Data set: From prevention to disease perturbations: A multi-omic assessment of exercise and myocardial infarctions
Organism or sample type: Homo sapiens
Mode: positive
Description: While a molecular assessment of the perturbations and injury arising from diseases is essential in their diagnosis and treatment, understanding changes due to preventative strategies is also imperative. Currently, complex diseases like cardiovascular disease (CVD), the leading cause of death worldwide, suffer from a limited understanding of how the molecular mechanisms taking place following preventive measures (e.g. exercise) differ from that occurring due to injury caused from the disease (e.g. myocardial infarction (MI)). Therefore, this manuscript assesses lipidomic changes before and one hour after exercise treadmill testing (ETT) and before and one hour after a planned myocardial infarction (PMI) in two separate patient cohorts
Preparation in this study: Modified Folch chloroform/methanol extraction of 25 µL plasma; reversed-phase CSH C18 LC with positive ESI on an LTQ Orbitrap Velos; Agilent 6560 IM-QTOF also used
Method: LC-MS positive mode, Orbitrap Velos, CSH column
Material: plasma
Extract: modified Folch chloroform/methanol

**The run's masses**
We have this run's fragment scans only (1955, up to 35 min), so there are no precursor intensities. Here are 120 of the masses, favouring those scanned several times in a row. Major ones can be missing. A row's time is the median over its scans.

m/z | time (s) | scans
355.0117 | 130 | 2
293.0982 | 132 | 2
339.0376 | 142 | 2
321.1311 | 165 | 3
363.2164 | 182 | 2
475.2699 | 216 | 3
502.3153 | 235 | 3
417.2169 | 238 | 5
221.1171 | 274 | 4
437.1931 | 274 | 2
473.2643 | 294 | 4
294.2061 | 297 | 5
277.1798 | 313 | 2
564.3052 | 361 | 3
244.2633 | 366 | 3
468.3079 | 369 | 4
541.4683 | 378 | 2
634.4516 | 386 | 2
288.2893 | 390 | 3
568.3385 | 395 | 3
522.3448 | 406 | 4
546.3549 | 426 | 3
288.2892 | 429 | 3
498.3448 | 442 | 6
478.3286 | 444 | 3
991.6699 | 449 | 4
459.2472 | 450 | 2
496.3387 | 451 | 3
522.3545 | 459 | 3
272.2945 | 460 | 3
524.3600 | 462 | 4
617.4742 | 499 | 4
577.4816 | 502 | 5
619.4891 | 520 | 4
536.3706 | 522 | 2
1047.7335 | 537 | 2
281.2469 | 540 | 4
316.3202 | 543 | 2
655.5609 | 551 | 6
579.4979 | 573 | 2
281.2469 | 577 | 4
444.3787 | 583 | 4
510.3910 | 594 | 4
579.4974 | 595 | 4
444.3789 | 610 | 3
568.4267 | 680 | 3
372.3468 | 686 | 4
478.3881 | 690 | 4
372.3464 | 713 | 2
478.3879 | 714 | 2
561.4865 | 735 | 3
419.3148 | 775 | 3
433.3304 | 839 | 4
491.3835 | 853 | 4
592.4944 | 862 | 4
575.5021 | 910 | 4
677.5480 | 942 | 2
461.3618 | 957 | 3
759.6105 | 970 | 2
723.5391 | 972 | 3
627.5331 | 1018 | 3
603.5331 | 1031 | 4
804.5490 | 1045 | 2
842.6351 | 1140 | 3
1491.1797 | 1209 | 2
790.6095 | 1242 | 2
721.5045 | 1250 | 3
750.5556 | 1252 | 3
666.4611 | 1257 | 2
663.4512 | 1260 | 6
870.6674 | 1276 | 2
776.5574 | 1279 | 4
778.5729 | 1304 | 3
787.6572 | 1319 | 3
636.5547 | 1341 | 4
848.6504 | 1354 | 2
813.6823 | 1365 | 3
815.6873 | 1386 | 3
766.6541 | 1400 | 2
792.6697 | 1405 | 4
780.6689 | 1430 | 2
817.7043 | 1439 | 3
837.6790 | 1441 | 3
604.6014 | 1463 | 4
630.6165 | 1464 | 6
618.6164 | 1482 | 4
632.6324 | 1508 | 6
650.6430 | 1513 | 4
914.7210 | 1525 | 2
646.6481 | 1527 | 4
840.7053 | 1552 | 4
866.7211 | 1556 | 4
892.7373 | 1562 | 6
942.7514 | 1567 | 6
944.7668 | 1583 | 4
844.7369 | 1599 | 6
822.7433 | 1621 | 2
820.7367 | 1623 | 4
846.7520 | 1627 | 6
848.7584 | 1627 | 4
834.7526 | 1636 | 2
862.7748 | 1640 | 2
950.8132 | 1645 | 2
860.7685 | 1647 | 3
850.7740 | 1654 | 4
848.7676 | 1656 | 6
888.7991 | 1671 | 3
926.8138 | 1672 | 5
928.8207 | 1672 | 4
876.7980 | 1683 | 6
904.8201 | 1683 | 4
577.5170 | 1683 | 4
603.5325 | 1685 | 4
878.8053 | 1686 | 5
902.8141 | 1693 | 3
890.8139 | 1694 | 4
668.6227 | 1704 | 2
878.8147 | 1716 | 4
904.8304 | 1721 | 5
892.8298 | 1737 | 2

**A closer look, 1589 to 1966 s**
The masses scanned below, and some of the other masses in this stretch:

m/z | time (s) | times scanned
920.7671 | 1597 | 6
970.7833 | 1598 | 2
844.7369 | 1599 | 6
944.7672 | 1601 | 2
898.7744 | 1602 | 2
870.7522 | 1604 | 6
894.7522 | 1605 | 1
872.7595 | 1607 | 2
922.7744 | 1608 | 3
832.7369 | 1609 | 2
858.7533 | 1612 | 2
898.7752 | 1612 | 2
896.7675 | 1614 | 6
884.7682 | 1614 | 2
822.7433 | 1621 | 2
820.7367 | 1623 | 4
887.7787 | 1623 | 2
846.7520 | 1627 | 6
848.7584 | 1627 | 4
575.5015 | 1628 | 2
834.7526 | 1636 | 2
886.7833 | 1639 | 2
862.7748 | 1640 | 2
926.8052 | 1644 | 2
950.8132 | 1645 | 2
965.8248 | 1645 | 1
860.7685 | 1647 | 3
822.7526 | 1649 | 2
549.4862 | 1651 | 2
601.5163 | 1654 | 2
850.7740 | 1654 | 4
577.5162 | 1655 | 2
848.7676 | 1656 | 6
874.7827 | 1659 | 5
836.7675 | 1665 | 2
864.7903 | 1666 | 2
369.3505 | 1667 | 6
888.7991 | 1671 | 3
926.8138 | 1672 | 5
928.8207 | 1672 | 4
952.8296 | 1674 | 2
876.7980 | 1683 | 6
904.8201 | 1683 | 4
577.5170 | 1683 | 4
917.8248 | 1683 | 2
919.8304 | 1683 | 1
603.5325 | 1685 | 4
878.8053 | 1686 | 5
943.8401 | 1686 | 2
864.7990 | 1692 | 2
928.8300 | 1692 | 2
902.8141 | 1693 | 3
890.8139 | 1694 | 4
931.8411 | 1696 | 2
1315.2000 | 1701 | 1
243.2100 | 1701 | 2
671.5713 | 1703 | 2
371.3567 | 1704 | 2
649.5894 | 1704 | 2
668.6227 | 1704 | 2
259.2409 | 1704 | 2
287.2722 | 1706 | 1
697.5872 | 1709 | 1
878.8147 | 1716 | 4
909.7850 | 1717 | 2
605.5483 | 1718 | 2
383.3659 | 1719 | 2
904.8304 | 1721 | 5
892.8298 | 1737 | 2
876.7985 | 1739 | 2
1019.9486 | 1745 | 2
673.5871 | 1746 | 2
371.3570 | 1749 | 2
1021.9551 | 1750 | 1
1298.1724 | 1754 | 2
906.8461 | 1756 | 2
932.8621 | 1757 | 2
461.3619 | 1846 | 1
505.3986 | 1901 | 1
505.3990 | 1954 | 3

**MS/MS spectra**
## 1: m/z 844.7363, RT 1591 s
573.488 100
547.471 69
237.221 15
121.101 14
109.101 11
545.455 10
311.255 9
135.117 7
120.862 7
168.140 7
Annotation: Lipid: TG 50:4 (C53H94O6, [M+NH4]+).
Annotated peaks:
573.488 = C37H65O4+
547.471 = C35H63O4+
545.455 = C35H61O4+
237.221 = C16H29O+
135.117 = C10H15+
121.101 = C9H13+
109.101 = C8H13+

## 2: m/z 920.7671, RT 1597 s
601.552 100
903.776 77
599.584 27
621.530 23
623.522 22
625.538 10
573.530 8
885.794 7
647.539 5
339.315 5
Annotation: Tentative composition C59H102NO6+.

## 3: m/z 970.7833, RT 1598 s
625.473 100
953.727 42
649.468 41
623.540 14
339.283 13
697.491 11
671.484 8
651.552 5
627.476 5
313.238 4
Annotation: Composition C63H104NO6+; not identified further.

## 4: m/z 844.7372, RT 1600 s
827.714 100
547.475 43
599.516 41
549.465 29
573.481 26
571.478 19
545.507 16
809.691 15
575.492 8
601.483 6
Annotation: Tentative composition C53H98NO6+.

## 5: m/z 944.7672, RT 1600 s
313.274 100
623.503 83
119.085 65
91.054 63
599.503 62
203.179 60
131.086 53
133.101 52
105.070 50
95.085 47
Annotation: triacylglycerol; TG 58:10; C61H98O6; [M+NH4]+.
Annotated peaks:
623.503 = C41H67O4+
599.503 = C39H67O4+
313.274 = C19H37O3+
203.179 = C15H23+
133.101 = C10H13+
131.086 = C10H11+
119.085 = C9H11+
105.070 = C8H9+
95.085 = C7H11+
91.054 = C7H7+

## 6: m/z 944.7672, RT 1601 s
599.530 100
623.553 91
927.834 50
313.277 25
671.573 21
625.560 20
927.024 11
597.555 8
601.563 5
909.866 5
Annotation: Tentative composition C61H102NO6+.

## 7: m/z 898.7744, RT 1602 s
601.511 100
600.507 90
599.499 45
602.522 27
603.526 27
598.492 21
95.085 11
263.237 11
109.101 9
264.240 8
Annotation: Composition C57H102NO6+; not identified further. The selected precursor is its M+2 isotope peak.

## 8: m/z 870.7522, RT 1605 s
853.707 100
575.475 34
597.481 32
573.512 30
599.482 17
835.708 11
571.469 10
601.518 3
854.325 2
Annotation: Composition C55H100NO6+; not identified further. A better scan would help confirm this.

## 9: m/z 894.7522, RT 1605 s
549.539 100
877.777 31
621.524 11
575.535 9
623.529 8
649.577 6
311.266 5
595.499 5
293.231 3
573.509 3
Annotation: Ion C57H100NO6+, likely [M+NH4]+ of C57H96O6; structure open. Confidence 0.93. Likely class: Glycerolipids. A better scan would help confirm this.
Annotated peaks:
649.577 = C41H77O5+
621.524 = C42H69O3+
549.539 = C40H69+

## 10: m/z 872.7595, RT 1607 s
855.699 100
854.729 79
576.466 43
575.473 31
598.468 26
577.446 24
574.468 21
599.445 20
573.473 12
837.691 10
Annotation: Tentative composition C55H100NO6+. The selected precursor is its M+2 isotope peak.

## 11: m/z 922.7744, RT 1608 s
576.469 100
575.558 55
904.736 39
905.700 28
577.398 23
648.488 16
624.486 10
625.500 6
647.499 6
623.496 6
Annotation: Tentative composition C59H102NO6+. The selected precursor is its M+2 isotope peak.

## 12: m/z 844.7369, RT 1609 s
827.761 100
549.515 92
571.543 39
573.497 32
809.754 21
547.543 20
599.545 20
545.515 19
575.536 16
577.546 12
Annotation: Tentative composition C53H98NO6+.

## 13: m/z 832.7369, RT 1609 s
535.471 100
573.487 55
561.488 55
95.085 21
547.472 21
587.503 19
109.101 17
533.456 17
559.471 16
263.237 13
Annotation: triacylglycerol; TG 49:3; C52H94O6; [M+NH4]+.
Annotated peaks:
587.503 = C38H67O4+
573.487 = C37H65O4+
561.488 = C36H65O4+
559.471 = C36H63O4+
547.472 = C35H63O4+
535.471 = C34H63O4+
533.456 = C34H61O4+
263.237 = C18H31O+
109.101 = C8H13+
95.085 = C7H11+

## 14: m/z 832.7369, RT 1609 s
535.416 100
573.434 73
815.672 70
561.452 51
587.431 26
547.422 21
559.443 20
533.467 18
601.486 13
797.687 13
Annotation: Tentative composition C52H98NO6+. Much of the strong signal is not assigned to this ion.

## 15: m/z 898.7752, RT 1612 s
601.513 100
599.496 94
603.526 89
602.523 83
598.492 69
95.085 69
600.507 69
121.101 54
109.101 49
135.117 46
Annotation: Composition C57H102NO6+; not identified further. The selected precursor is its M+2 isotope peak.

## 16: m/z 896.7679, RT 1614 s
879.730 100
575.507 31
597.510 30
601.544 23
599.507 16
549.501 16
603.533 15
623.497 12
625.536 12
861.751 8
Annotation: Composition C57H102NO6+; not identified further.

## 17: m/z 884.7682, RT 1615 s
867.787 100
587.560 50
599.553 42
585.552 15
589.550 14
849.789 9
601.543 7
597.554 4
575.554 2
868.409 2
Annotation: Tentative composition C56H102NO6+.

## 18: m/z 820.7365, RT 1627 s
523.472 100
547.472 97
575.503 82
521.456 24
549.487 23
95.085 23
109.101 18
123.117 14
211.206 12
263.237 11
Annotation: triacylglycerol; TG 48:2; C51H94O6; [M+NH4]+.
Annotated peaks:
575.503 = C37H67O4+
549.487 = C35H65O4+
547.472 = C35H63O4+
523.472 = C33H63O4+
521.456 = C33H61O4+
263.237 = C18H31O+
211.206 = C14H27O+
123.117 = C9H15+
109.101 = C8H13+
95.085 = C7H11+

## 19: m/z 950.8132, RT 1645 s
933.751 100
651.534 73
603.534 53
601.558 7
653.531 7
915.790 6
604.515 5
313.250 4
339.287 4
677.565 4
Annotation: triacylglycerol; TG 58:7; C61H104O6; [M+NH4]+.
Annotated peaks:
651.534 = C43H71O4+
603.534 = C39H71O4+

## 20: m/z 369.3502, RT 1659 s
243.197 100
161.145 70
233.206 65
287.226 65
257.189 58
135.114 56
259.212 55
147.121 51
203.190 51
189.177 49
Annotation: Composition C27H45+; not identified further. A better scan would help confirm this. Much of the strong signal is not assigned to this ion.

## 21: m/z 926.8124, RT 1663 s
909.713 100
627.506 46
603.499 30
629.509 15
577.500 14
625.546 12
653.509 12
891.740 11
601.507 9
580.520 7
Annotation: Tentative composition C59H108NO6+. Much of the strong signal is not assigned to this ion.

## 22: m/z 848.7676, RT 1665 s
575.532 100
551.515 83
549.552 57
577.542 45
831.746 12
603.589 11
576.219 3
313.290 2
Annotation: Composition C53H102NO6+; not identified further. A better scan would help confirm this.

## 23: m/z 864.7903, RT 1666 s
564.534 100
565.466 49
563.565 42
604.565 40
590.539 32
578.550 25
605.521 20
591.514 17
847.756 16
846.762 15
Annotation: Composition C54H104NO6+; not identified further. The selected precursor is its M+2 isotope peak. Confidence 0.93.

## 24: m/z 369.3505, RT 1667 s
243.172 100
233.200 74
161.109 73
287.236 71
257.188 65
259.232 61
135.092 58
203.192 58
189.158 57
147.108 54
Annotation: Tentative composition C27H45+. A better scan would help confirm this. Much of the strong signal is not assigned to this ion.

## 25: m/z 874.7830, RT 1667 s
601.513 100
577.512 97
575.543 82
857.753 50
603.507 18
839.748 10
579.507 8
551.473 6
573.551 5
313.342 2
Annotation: Composition C55H104NO6+; not identified further.

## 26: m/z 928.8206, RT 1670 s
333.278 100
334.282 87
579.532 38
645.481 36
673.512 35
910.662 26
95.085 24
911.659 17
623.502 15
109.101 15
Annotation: Tentative composition C59H108NO6+. The selected precursor is its M+2 isotope peak.

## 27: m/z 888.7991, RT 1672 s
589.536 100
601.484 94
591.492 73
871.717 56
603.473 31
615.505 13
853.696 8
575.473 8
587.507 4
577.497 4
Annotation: Tentative composition C56H106NO6+. Much of the strong signal is not assigned to this ion.

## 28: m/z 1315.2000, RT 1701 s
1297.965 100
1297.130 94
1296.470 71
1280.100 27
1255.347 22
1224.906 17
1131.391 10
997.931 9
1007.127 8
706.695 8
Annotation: Composition C90H156NO4+; not identified further. Another ion of the same compound would help confirm this. Much of the strong signal is not assigned to this ion.

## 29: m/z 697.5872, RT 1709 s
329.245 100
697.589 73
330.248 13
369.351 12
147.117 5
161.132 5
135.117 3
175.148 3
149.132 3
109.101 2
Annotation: Ion C47H78NaO2+, likely [M+Na]+ of C47H78O2; structure open. Confidence 0.95. Likely class: Steroids and steroid derivatives.
Annotated peaks:
697.589 = precursor
369.351 = C27H45+
329.245 = C20H34NaO2+
161.132 = C12H17+
147.117 = C11H15+

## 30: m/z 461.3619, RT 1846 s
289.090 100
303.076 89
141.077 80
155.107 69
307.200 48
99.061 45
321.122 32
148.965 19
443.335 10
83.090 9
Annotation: Low-mass fragments fit 155.107 C9H15O2+, 141.077 C5H9N4O+.

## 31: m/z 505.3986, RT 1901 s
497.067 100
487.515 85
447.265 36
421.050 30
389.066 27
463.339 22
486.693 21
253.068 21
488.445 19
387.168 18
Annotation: Tentative composition C30H53N2O4+. A better scan would help confirm this. Much of the strong signal is not assigned to this ion.

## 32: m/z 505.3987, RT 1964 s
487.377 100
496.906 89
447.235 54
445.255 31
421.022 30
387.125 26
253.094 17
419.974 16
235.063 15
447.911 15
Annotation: Tentative composition C30H53N2O4+. A better scan would help confirm this. Much of the strong signal is not assigned to this ion.

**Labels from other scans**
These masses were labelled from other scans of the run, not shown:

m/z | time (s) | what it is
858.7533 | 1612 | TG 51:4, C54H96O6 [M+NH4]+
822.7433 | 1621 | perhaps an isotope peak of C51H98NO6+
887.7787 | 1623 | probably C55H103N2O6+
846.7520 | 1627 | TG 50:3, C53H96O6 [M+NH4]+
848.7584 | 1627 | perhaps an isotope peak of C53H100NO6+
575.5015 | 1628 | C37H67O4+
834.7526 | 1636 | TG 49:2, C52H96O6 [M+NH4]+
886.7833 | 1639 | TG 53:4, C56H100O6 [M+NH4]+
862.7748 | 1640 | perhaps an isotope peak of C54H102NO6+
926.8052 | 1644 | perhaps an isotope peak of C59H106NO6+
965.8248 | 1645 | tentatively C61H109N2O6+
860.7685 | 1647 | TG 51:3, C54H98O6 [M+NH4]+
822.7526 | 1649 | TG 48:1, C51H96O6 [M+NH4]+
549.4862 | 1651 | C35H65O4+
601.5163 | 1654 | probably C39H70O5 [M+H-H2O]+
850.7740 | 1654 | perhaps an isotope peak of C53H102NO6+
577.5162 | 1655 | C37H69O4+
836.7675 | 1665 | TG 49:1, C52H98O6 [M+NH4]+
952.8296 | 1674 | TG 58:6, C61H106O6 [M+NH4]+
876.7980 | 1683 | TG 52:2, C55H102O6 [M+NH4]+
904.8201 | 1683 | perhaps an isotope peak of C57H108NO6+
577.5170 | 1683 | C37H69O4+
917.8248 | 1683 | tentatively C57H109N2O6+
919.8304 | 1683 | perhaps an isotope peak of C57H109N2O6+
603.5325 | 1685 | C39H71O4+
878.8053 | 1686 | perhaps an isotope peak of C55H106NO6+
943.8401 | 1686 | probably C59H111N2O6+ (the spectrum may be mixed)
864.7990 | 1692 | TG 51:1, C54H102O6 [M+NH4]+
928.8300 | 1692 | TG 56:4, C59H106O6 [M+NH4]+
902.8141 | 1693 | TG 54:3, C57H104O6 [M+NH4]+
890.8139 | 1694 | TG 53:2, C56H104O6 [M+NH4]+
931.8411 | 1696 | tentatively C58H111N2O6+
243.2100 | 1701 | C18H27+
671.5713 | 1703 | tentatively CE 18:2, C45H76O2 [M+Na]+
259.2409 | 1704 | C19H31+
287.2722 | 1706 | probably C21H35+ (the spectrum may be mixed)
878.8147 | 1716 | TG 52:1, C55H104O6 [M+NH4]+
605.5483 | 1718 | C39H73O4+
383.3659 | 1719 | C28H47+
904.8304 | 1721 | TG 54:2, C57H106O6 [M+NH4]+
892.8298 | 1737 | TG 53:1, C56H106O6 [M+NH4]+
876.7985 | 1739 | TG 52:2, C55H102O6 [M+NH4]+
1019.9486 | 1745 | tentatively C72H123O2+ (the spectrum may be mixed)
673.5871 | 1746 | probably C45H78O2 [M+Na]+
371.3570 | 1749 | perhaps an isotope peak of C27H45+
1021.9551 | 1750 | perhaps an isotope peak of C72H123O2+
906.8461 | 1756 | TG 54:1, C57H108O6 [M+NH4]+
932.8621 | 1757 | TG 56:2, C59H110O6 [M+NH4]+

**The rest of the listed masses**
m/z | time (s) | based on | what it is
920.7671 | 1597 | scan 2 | tentatively C59H102NO6+
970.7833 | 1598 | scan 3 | probably C63H104NO6+
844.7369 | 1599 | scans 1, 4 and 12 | TG 50:4, C53H94O6 [M+NH4]+
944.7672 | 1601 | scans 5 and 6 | TG 58:10, C61H98O6 [M+NH4]+
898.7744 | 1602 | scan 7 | perhaps an isotope peak of C57H102NO6+
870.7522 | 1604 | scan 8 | probably C55H100NO6+
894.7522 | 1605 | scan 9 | probably C57H96O6 [M+NH4]+
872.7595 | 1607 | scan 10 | perhaps an isotope peak of C55H100NO6+
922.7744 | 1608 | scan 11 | perhaps an isotope peak of C59H102NO6+
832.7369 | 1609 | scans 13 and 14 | TG 49:3, C52H94O6 [M+NH4]+
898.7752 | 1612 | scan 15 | perhaps an isotope peak of C57H102NO6+
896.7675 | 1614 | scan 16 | probably C57H102NO6+
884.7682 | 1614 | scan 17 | tentatively C56H102NO6+
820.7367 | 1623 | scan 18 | TG 48:2, C51H94O6 [M+NH4]+
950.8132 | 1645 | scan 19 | TG 58:7, C61H104O6 [M+NH4]+
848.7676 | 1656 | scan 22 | probably C53H102NO6+
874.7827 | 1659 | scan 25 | probably C55H104NO6+
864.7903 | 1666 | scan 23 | perhaps an isotope peak of C54H104NO6+
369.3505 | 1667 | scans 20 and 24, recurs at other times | probably C27H45+ (the spectrum may be mixed) (perhaps background, or a peak's tail)
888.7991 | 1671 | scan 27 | tentatively C56H106NO6+ (the spectrum may be mixed)
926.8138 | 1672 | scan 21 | tentatively C59H108NO6+ (the spectrum may be mixed)
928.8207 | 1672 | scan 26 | perhaps an isotope peak of C59H108NO6+
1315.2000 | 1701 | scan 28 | probably C90H156NO4+ (the spectrum may be mixed)
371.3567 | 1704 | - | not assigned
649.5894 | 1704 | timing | probably [M+H]+ of the molecule that gives 671.5713 (tentatively CE 18:2)
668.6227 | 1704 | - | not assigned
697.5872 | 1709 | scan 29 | probably C47H78O2 [M+Na]+
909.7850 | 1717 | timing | probably [M+Na]+ of the molecule that gives 904.8304 (TG 54:2)
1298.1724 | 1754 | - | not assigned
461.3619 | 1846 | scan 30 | not assigned
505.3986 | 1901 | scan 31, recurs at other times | tentatively C30H53N2O4+ (the spectrum may be mixed) (perhaps background, or a peak's tail)
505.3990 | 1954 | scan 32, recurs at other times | tentatively C30H53N2O4+ (the spectrum may be mixed) (perhaps background, or a peak's tail)

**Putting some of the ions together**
- At 1703 s, 2 masses probably come from one molecule, tentatively CE 18:2 (C45H76O2): 671.5713 [M+Na]+ and 649.5894 [M+H]+.
- At 1721 s, 2 masses probably come from one molecule, TG 54:2 (C57H106O6): 904.8304 [M+NH4]+ and 909.7850 [M+Na]+.